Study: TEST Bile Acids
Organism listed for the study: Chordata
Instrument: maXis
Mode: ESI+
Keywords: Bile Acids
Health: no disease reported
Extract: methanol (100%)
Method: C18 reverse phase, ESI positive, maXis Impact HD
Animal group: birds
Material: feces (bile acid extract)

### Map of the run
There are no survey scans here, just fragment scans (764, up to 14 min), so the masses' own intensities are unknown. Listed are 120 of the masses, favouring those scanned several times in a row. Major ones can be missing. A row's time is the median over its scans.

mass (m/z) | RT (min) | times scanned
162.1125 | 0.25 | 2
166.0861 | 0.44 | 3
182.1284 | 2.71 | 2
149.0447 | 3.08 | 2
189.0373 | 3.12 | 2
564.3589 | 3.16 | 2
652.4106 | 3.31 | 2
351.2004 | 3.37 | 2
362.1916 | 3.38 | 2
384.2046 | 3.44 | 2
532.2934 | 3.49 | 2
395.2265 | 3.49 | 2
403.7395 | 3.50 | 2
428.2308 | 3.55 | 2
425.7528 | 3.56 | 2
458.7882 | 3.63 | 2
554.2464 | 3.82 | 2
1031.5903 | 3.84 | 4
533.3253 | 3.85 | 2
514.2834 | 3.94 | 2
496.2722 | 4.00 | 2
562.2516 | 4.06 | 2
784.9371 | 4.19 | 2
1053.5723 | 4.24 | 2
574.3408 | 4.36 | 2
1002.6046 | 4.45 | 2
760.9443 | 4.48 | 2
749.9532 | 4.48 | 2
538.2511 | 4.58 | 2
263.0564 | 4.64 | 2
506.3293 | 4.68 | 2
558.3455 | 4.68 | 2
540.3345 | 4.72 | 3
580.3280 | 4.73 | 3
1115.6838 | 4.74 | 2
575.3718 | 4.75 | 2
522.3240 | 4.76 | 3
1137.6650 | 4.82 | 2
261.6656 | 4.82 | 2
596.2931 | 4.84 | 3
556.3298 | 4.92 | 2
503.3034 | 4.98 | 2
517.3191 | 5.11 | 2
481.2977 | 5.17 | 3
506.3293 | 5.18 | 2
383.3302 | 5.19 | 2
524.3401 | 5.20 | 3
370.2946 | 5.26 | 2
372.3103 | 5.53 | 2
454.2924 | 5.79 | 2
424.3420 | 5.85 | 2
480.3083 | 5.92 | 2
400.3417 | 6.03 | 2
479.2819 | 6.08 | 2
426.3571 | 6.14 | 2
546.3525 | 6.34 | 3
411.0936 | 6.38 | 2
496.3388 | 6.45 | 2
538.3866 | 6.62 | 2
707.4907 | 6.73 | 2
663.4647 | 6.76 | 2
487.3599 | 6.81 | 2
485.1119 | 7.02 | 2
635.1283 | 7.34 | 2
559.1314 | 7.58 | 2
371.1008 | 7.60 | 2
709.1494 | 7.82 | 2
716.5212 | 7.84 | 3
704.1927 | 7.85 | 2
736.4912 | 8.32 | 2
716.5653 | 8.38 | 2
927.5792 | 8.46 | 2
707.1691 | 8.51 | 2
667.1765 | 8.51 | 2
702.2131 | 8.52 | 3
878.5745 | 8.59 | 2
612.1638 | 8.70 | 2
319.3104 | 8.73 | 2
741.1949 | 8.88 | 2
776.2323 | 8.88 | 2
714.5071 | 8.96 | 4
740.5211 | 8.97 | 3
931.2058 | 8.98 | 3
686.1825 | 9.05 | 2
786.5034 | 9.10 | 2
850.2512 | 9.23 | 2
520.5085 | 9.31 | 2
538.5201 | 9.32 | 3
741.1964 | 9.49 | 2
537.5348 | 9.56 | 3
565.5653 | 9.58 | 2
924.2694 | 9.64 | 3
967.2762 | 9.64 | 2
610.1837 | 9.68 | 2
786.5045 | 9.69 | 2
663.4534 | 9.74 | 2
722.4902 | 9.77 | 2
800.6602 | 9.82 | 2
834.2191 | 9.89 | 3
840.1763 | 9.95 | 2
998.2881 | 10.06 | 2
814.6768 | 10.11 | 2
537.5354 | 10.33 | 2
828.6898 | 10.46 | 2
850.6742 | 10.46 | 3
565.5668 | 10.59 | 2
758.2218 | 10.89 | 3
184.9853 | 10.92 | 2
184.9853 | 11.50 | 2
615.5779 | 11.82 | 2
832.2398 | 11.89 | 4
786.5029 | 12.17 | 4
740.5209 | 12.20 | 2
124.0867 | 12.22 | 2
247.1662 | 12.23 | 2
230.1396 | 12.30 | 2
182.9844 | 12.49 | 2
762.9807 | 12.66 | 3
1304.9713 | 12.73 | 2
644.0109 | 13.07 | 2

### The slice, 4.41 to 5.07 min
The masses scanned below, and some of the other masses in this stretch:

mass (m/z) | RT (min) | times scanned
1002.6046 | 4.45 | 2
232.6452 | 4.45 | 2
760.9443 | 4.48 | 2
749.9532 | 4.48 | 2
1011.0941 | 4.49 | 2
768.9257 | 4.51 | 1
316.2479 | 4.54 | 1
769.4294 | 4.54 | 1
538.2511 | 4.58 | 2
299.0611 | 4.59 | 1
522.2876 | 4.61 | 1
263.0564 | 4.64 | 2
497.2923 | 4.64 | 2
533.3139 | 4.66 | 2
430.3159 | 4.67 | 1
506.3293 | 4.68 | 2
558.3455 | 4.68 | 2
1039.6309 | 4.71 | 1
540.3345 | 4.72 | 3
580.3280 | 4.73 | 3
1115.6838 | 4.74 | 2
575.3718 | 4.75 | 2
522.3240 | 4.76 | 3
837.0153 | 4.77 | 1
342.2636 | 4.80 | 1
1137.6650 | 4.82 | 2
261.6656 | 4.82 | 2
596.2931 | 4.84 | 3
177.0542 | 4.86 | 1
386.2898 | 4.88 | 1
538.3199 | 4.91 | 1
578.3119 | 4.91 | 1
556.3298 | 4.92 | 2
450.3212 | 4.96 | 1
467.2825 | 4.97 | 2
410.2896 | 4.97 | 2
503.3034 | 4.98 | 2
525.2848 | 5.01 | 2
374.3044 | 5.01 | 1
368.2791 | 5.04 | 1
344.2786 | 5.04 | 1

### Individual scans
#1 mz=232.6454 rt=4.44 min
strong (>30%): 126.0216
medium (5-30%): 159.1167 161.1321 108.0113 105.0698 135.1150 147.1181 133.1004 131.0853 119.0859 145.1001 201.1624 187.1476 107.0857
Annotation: Unassigned.

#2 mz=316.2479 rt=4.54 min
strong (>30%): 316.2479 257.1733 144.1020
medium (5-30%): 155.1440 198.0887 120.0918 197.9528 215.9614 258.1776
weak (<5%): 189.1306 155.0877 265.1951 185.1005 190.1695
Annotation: Neutral losses: C3H9N to 257.1733. Fragments with one fitting formula: 144.1020 C7H14NO2+.

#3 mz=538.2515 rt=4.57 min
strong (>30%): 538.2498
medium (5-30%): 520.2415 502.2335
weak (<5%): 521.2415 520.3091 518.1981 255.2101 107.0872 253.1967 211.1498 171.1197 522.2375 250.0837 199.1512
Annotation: Neutral losses: H2O to 520.2415.

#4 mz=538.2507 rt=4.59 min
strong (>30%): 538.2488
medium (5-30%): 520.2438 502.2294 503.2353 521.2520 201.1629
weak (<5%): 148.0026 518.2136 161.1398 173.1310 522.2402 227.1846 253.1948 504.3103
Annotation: Neutral losses: 2 H2O to 502.2294. Fragments with one fitting formula: 161.1398 C6H17N4O+.

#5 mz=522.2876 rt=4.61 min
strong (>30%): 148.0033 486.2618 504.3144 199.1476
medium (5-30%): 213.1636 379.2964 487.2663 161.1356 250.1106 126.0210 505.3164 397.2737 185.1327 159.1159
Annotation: Ion C26H45NNaO6S+, likely [M+Na]+ of C26H45NO6S; structure open. This scan alone may not settle the call. Estimated probability 0.76.
Peak formulas, by exact mass:
- 397.2737 = C21H42NaO3S+
- 379.2964 = C25H40NaO+
- 250.1106 = C10H20NO4S+
- 213.1636 = C16H21+
- 199.1476 = C15H19+
- 185.1327 = C14H17+
- 161.1356 = C9H21S+
- 159.1159 = C12H15+
- 126.0210 = C2H8NO3S+
Chance of each structure for C26H45NO6S [M+Na]+:
- 0.15 Taurodeoxycholic acid, CC(CCC(=O)NCCS(=O)(=O)O)C1CCC2C3CCC4CC(O)CCC4(C)C3CC(O)C12C
- 0.10 CC(CCC(=O)NCCS(=O)(=O)O)C1CCC2C1C(C)CC1C2C(O)CC2CC(O)CCC21C
- 0.06 Taurochenodeoxycholic acid, CC(CCC(=O)NCCS(=O)(=O)O)C1CCC2C3C(O)CC4CC(O)CCC4(C)C3CCC12C
- 0.69 other

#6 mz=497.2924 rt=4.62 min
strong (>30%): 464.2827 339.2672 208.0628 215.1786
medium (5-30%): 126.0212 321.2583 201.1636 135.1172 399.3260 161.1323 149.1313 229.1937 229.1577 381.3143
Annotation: The ion is C27H45O6S+. This ion alone may not settle the call.

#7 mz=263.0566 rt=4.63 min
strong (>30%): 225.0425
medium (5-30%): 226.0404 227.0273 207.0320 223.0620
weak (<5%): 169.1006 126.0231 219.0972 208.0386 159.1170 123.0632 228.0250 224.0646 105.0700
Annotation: Reads as siloxane background ion. Estimated probability 0.95.

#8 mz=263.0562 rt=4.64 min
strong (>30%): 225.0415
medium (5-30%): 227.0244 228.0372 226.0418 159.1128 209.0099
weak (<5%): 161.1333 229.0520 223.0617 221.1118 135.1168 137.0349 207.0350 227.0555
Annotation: Reads as siloxane background ion. Estimated probability 0.95.

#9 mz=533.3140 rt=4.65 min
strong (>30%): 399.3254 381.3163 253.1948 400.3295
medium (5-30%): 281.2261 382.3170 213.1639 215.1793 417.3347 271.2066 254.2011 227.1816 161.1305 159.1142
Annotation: The ion is C27H49O8S+. This scan alone may not settle the call.

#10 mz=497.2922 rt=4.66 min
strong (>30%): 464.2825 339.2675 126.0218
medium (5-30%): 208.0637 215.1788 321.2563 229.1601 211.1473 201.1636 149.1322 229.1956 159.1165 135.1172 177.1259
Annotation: The ion is C27H45O6S+. This ion alone may not settle the call. Some main peaks are unassigned, so the spectrum may be mixed.

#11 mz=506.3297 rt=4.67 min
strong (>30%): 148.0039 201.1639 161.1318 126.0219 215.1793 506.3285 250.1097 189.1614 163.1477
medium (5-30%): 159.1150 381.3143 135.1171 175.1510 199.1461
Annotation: The ion is C29H48NO4S+. Estimated probability 1.00. Likely class: Steroids and steroid derivatives.
Peak formulas, by exact mass:
- 506.3285 = C29H48NO4S+ precursor
- 381.3143 = C27H41O+
- 250.1097 = C10H20NO4S+
- 215.1793 = C16H23+
- 201.1639 = C15H21+
- 175.1510 = C10H23S+
- 163.1477 = C12H19+
- 161.1318 = C12H17+
- 135.1171 = C10H15+
- 126.0219 = C2H8NO3S+

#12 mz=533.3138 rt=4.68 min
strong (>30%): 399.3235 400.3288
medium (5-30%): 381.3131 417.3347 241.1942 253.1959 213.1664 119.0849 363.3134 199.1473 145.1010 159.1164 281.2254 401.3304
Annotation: The ion is C27H49O8S+. Some main peaks are unassigned, so the spectrum may be mixed.

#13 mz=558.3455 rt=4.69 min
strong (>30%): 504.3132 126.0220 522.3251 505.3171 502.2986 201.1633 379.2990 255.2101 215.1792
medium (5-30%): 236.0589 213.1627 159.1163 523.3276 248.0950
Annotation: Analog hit: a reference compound | CC(CCC(O)C(C)C(=O)NCCS(=O)(=O)O)C1CCC2C3C(O)CC4CC(O)CCC4(C)C3CC(O)C12C | [M+H-H2O]+ | delta +2.0157 | +H2. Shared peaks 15, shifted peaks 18. That gives C29H52NO7S+. The scaffold is a hypothesis.
Peak formulas, by exact mass:
- 522.3251 = C29H48NO5S+ (loss of 2 H2O)
- 504.3132 = C29H46NO4S+ (loss of 3 H2O)
- 379.2990 = C27H39O+
- 255.2101 = C19H27+
- 248.0950 = C10H18NO4S+
- 236.0589 = C8H14NO5S+
- 215.1792 = C16H23+
- 213.1627 = C16H21+
- 201.1633 = C15H21+
- 159.1163 = C12H15+
- 126.0220 = C2H8NO3S+

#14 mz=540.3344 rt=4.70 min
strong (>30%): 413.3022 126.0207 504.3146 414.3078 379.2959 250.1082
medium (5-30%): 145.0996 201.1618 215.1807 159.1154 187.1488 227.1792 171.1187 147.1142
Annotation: The ion is C29H50NO6S+. This ion alone may not settle the call.

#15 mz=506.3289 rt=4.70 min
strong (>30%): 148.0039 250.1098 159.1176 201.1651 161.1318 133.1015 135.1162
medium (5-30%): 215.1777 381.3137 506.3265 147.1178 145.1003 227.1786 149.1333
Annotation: Tentative composition C29H48NO4S+. This scan alone may not settle the call.

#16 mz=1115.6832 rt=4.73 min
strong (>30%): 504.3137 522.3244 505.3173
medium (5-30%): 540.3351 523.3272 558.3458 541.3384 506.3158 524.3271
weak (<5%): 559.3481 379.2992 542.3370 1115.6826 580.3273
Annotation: The ion is C58H103N2O14S2+. Some main peaks are unassigned, so the spectrum may be mixed.

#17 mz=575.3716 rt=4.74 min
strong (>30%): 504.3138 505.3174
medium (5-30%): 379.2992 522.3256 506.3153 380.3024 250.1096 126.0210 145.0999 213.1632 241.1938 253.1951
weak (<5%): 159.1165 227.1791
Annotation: Ion C29H55N2O7S+, likely [M+NH4]+ of C29H51NO7S; structure open. Estimated probability 0.98. Likely class: Steroids and steroid derivatives.
Peak formulas, by exact mass:
- 522.3256 = C29H48NO5S+ (loss of 2 H2O + NH3)
- 504.3138 = C29H46NO4S+
- 253.1951 = C19H25+
- 241.1938 = C18H25+
- 227.1791 = C17H23+
- 213.1632 = C16H21+
- 159.1165 = C12H15+
Chance of each structure for C29H51NO7S [M+NH4]+:
- 0.47 CC(CCCC(C)C1CCC2C3C(O)CC4CC(O)CCC4(C)C3CC(O)C12C)C(=O)NCCS(=O)(=O)O
- 0.53 other

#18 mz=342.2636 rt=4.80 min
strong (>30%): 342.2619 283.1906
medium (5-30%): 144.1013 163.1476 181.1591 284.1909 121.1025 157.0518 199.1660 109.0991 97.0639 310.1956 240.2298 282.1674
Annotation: The ion is C19H36NO4+. Estimated probability 0.96. Likely class: Fatty Acyls.
Peak formulas, by exact mass:
- 342.2619 = C19H36NO4+ precursor
- 283.1906 = C16H27O4+ (loss of C3H9N)
- 181.1591 = C12H21O+
- 163.1476 = C12H19+
- 144.1013 = C7H14NO2+
- 97.0639 = C6H9O+

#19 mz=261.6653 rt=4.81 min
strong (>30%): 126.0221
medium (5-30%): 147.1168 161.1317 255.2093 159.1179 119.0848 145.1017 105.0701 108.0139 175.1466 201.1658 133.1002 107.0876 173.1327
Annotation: Unassigned.

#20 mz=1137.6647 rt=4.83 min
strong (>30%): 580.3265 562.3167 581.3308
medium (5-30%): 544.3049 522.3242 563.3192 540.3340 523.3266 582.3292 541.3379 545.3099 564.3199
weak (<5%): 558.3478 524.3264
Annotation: Elutes with scan 17, and together they fit one molecule, C29H51NO7S, as [M+NH4]+ there and [2M+Na]+ here. So this ion is probably C58H102N2NaO14S2+.

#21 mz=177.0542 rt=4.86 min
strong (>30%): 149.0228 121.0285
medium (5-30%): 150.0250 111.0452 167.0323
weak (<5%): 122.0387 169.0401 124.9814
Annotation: [M+H-H2O]+ of C10H10O4; best candidate, uncertain: Monoethyl phthalate, CCOC(=O)c1ccccc1C(=O)O. Estimated probability 0.59. Likely class: Benzene and substituted derivatives.
Peak formulas, by exact mass:
- 149.0228 = C8H5O3+ (loss of C2H4)
- 121.0285 = C7H5O2+ (loss of C3H4O)
Chance of each structure for C10H10O4 [M+H-H2O]+:
- 0.59 Monoethyl phthalate, CCOC(=O)c1ccccc1C(=O)O
- 0.41 other

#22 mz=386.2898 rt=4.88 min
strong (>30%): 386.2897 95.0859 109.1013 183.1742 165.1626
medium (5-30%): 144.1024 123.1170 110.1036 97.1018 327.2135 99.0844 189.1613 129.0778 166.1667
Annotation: Ion C21H40NO5+, likely [M+H]+ of C21H39NO5; structure open. Estimated probability 0.83.
Peak formulas, by exact mass:
- 386.2897 = C21H40NO5+ precursor
- 183.1742 = C12H23O+
- 165.1626 = C12H21+
- 144.1024 = C7H14NO2+
- 123.1170 = C9H15+
- 109.1013 = C8H13+
- 97.1018 = C7H13+
- 95.0859 = C7H11+

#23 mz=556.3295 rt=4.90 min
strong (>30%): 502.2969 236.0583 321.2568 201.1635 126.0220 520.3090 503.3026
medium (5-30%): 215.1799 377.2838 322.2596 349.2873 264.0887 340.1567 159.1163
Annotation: The ion is C29H50NO7S+. Estimated probability 1.00. Likely class: Steroids and steroid derivatives.
Peak formulas, by exact mass:
- 520.3090 = C29H46NO5S+ (loss of 2 H2O)
- 502.2969 = C29H44NO4S+ (loss of 3 H2O)
- 377.2838 = C27H37O+
- 349.2873 = C26H37+
- 340.1567 = C17H26NO4S+
- 264.0887 = C10H18NO5S+
- 236.0583 = C8H14NO5S+
- 215.1799 = C16H23+
- 201.1635 = C15H21+
- 159.1163 = C12H15+
- 126.0220 = C2H8NO3S+

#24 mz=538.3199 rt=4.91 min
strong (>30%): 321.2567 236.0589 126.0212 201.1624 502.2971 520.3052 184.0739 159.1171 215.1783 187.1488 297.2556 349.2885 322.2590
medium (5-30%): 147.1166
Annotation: Fragments with one fitting formula: 147.1166 C11H15+.

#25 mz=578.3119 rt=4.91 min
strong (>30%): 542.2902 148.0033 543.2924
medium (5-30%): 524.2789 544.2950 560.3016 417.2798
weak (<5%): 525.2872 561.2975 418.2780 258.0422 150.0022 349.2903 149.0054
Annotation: Ion C29H49NNaO7S+, likely [M+Na]+ of C29H49NO7S; structure open. Estimated probability 0.98. Likely class: Steroids and steroid derivatives.
Peak formulas, by exact mass:
- 560.3016 = C29H47NNaO6S+ (loss of H2O)
- 525.2872 = C28H45O7S+ (loss of CH4NNa)
- 417.2798 = C24H42NaO2S+

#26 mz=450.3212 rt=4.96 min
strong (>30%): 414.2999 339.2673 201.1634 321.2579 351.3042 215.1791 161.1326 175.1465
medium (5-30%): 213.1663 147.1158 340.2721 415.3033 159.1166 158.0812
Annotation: [M+H]+ of C26H43NO5. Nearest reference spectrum Glycoursodeoxycholic acid, C1CC(O)CC2CC(O)C3C(CCC4(C)C(C(C)CCC(=O)NCC(=O)O)CCC34)C12C; the fit is partial, so an isomer is as likely. Could also be glycodeoxycholic acid (CC(CCC(=O)NCC(=O)O)C1CCC2C3CCC4CC(O)CCC4(C)C3CC(O)C12C). Compound class: Steroids and steroid derivatives.
Peak formulas, by exact mass:
- 414.2999 = C26H40NO3+ (loss of 2 H2O)
- 339.2673 = C24H35O+
- 321.2579 = C24H33+
- 215.1791 = C16H23+
- 201.1634 = C15H21+
- 161.1326 = C12H17+
- 159.1166 = C12H15+
- 158.0812 = C7H12NO3+
- 147.1158 = C11H15+

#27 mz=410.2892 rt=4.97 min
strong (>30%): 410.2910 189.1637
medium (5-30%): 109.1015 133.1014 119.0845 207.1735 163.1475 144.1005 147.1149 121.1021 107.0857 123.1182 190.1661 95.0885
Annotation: The ion is C23H40NO5+. Estimated probability 0.98.
Peak formulas, by exact mass:
- 410.2910 = C23H40NO5+ precursor
- 207.1735 = C14H23O+
- 189.1637 = C14H21+
- 163.1475 = C12H19+
- 133.1014 = C10H13+
- 119.0845 = C9H11+
- 109.1015 = C8H13+
- 107.0857 = C8H11+

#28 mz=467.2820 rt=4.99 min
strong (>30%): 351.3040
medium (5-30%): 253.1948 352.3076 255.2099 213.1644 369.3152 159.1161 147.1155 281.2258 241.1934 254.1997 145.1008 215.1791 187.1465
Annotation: Tentative composition C26H43O5S+. This ion alone may not settle the call. Some main peaks are unassigned, so the spectrum may be mixed.

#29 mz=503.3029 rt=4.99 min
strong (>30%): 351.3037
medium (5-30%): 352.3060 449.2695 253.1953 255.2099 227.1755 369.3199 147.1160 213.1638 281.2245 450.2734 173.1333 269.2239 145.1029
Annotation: The ion is C26H47O7S+. This ion alone may not settle the call. Some main peaks are unassigned, so the spectrum may be mixed.

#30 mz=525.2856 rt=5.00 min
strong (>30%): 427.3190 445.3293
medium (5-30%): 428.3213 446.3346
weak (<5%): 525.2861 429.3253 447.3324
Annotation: Ion C26H46NaO7S+, likely [M+Na]+ of C26H46O7S; structure open. Estimated probability 0.96. Likely class: Steroids and steroid derivatives.
Peak formulas, by exact mass:
- 525.2861 = C26H46NaO7S+ precursor
- 445.3293 = C26H46NaO4+ (loss of SO3)
- 427.3190 = C26H44NaO3+ (loss of H2O4S)

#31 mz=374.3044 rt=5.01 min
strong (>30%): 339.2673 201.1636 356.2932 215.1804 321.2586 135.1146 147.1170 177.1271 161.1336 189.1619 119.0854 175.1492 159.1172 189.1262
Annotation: Tentative composition C24H40NO2+. Estimated probability 0.70.
Peak formulas, by exact mass:
- 356.2932 = C24H38NO+ (loss of H2O)
- 339.2673 = C24H35O+ (loss of H2O + NH3)
- 201.1636 = C15H21+
- 189.1262 = C13H17O+
- 177.1271 = C12H17O+
- 159.1172 = C12H15+
- 147.1170 = C11H15+
- 119.0854 = C9H11+
Chance of each structure:
- 0.18 CC(CCC(N)=O)C1CCC2C3CC=C4CC(O)CCC4(C)C3CCC12C as [M+H]+
- 0.05 CC(CCC(N)=O)C1CCC2C3C(O)CC4CC(O)CCC4(C)C3CCC12C as [M+H-H2O]+
- 0.04 CC(CCC(N)=O)C1CCC2C3CC(O)C4CC(O)CCC4(C)C3CCC12C as [M+H-H2O]+ (in silico)
- 0.73 other

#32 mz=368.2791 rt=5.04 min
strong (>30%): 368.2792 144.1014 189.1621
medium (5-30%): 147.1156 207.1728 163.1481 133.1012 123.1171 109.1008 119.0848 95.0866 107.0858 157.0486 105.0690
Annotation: Fragments with one fitting formula: 163.1481 C12H19+, 144.1014 C7H14NO2+, 133.1012 C10H13+, 123.1171 C9H15+, 119.0848 C9H11+, 109.1008 C8H13+, 107.0858 C8H11+.

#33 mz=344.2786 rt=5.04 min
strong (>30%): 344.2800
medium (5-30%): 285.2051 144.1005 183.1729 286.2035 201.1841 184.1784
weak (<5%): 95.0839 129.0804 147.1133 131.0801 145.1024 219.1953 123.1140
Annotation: The ion is C19H38NO4+.

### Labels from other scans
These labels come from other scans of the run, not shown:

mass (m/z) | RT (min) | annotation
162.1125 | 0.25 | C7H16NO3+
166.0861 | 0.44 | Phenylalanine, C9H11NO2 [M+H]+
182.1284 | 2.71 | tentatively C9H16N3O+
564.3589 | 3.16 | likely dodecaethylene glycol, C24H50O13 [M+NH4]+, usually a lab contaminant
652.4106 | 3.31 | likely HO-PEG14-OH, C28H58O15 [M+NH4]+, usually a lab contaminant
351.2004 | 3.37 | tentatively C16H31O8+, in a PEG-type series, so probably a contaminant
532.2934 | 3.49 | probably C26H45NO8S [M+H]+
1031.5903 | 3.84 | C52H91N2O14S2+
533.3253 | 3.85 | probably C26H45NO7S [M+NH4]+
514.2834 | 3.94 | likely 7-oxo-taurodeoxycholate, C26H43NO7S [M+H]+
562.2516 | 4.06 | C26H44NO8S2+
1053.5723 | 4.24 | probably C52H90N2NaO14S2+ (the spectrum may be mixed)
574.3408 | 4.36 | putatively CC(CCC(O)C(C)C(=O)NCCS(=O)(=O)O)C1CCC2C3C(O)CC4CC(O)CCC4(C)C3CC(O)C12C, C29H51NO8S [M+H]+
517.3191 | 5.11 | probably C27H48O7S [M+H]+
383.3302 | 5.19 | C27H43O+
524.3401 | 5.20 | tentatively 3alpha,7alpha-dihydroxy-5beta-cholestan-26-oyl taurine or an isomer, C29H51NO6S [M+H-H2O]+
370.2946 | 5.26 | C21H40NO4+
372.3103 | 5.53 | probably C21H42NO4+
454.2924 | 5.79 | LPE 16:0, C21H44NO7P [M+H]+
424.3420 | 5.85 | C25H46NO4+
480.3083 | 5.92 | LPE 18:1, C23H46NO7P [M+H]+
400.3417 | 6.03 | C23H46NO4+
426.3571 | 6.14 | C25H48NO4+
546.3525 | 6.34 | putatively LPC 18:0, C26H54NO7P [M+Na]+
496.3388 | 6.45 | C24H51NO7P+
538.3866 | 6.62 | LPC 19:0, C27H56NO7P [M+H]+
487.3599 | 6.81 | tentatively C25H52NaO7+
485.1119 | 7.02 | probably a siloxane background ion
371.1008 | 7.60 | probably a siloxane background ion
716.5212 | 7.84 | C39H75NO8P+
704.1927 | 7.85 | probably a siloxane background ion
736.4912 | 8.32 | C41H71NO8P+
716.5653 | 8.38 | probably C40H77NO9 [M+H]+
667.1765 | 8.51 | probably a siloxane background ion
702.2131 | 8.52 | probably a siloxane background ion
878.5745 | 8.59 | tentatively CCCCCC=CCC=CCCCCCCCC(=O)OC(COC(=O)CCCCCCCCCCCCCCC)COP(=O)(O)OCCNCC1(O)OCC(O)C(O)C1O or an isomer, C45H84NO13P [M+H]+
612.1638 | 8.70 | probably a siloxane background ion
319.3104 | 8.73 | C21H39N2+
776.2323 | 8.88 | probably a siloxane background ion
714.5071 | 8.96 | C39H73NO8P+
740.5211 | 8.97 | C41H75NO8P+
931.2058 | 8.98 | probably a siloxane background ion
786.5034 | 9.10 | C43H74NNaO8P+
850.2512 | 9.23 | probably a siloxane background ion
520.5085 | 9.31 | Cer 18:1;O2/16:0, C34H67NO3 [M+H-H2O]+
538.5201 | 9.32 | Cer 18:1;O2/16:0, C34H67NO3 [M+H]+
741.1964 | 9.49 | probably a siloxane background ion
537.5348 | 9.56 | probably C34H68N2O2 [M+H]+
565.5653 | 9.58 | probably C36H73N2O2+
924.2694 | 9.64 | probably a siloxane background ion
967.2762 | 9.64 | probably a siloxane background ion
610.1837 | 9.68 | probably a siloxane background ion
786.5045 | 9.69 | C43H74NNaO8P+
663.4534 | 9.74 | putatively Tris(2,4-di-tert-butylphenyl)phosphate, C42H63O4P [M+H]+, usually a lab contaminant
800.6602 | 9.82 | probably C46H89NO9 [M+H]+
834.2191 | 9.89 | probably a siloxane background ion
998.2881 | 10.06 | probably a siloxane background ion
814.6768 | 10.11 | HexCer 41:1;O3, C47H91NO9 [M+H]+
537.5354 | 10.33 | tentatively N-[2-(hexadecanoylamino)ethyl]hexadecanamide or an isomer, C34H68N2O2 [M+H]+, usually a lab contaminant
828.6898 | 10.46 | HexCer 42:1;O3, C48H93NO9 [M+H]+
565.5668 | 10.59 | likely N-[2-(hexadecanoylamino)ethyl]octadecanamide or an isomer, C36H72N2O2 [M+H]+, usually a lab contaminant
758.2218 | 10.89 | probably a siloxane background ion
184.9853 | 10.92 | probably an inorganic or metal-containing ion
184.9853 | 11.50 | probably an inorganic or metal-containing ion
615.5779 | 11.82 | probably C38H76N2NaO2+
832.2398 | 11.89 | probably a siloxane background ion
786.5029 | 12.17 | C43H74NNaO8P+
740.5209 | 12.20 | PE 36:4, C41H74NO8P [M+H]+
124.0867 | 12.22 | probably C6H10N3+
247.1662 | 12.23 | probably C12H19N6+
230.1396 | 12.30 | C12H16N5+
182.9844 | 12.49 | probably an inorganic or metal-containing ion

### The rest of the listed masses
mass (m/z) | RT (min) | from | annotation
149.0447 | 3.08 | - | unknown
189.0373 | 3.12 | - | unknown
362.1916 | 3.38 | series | likely a PEG-type polymer or detergent, one of a series 44.026 Da apart in neutral mass
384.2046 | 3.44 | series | likely a PEG-type polymer or detergent, one of a series 44.026 Da apart in neutral mass
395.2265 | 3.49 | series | likely a PEG-type polymer or detergent, one of a series 44.026 Da apart in neutral mass
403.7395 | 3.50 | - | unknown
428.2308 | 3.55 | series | likely a PEG-type polymer or detergent, one of a series 44.026 Da apart in neutral mass
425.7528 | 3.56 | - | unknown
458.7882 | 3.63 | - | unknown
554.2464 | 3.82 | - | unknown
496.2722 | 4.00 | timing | probably [M+H-H2O]+ of the molecule that gives 514.2834 (likely 7-oxo-taurodeoxycholate)
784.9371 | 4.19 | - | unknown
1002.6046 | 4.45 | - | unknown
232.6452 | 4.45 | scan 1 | unknown
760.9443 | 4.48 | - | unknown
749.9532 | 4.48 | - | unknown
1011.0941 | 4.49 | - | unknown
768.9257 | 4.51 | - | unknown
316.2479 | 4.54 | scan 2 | unknown
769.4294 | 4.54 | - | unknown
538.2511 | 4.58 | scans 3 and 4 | unknown
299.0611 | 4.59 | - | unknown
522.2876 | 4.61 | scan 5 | probably C26H45NO6S [M+Na]+
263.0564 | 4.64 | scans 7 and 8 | probably a siloxane background ion
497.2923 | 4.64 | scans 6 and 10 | probably C27H45O6S+
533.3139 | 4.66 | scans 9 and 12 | probably C27H49O8S+
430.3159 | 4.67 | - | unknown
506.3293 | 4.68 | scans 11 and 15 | C29H48NO4S+
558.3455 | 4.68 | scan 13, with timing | probably [M+H]+ of the molecule that gives 575.3718 (C29H51NO7S)
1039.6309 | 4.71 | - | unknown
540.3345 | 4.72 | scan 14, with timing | probably [M+H-H2O]+ of the molecule that gives 575.3718 (C29H51NO7S)
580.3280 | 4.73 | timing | probably [M+Na]+ of the molecule that gives 575.3718 (C29H51NO7S)
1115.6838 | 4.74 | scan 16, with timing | probably [2M+H]+ of the molecule that gives 575.3718 (C29H51NO7S)
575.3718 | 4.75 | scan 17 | probably C29H51NO7S [M+NH4]+
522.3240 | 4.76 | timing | probably [M+H-2H2O]+ of the molecule that gives 575.3718 (C29H51NO7S)
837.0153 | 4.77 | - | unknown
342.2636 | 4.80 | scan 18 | C19H36NO4+
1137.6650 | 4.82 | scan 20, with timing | probably [2M+Na]+ of the molecule that gives 575.3718 (C29H51NO7S)
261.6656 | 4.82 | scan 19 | unknown
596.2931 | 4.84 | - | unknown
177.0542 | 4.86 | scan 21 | tentatively Monoethyl phthalate, C10H10O4 [M+H-H2O]+, usually a lab contaminant
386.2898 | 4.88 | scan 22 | probably C21H39NO5 [M+H]+
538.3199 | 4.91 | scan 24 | unknown
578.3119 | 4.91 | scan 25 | probably C29H49NO7S [M+Na]+
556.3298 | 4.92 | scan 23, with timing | probably [M+H]+ of the molecule that gives 578.3119 (C29H49NO7S)
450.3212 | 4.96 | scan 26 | tentatively Glycoursodeoxycholic acid or an isomer, C26H43NO5 [M+H]+
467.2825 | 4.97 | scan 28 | tentatively C26H43O5S+ (the spectrum may be mixed)
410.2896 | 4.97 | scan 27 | C23H40NO5+
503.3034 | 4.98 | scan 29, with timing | probably [M+H]+ of the molecule that gives 525.2848 (C26H46O7S)
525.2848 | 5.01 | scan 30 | probably C26H46O7S [M+Na]+
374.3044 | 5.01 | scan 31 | tentatively C24H40NO2+
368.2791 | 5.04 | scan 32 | unknown
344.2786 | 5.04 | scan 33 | probably C19H38NO4+
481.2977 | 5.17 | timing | probably [M+H-2H2O]+ of the molecule that gives 517.3191 (C27H48O7S)
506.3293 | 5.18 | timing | probably [M+H-2H2O]+ of the molecule that gives 524.3401 (C29H51NO6S)
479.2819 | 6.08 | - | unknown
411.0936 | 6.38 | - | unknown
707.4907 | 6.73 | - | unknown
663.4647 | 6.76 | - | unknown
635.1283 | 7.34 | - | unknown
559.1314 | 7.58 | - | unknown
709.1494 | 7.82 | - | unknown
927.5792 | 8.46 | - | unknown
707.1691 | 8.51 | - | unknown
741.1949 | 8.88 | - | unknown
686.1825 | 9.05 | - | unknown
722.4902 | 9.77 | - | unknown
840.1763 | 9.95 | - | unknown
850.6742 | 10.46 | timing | probably [M+Na]+ of the molecule that gives 828.6898 (HexCer 42:1;O3)
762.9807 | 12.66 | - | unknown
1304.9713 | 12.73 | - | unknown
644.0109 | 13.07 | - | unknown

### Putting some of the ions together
- At 3.94 min, 2 masses probably come from one molecule, likely 7-oxo-taurodeoxycholate (C26H43NO7S): 514.2834 [M+H]+ and 496.2722 [M+H-H2O]+.
- At 4.75 min, 7 masses probably come from one molecule, C29H51NO7S: 575.3718 [M+NH4]+, 558.3455 [M+H]+, 580.3280 [M+Na]+, 540.3345 [M+H-H2O]+, 522.3240 [M+H-2H2O]+, 1115.6838 [2M+H]+ and 1137.6650 [2M+Na]+.
- At 4.91 min, 2 masses probably come from one molecule, C29H49NO7S: 578.3119 [M+Na]+ and 556.3298 [M+H]+.
- At 5.01 min, 2 masses probably come from one molecule, C26H46O7S: 525.2848 [M+Na]+ and 503.3034 [M+H]+.
- At 5.11 min, 2 masses probably come from one molecule, C27H48O7S: 517.3191 [M+H]+ and 481.2977 [M+H-2H2O]+.
- At 5.20 min, 2 masses probably come from one molecule, tentatively 3alpha,7alpha-dihydroxy-5beta-cholestan-26-oyl taurine or an isomer (C29H51NO6S): 524.3401 [M+H-H2O]+ and 506.3293 [M+H-2H2O]+.
- At 10.46 min, 2 masses probably come from one molecule, HexCer 42:1;O3 (C48H93NO9): 828.6898 [M+H]+ and 850.6742 [M+Na]+.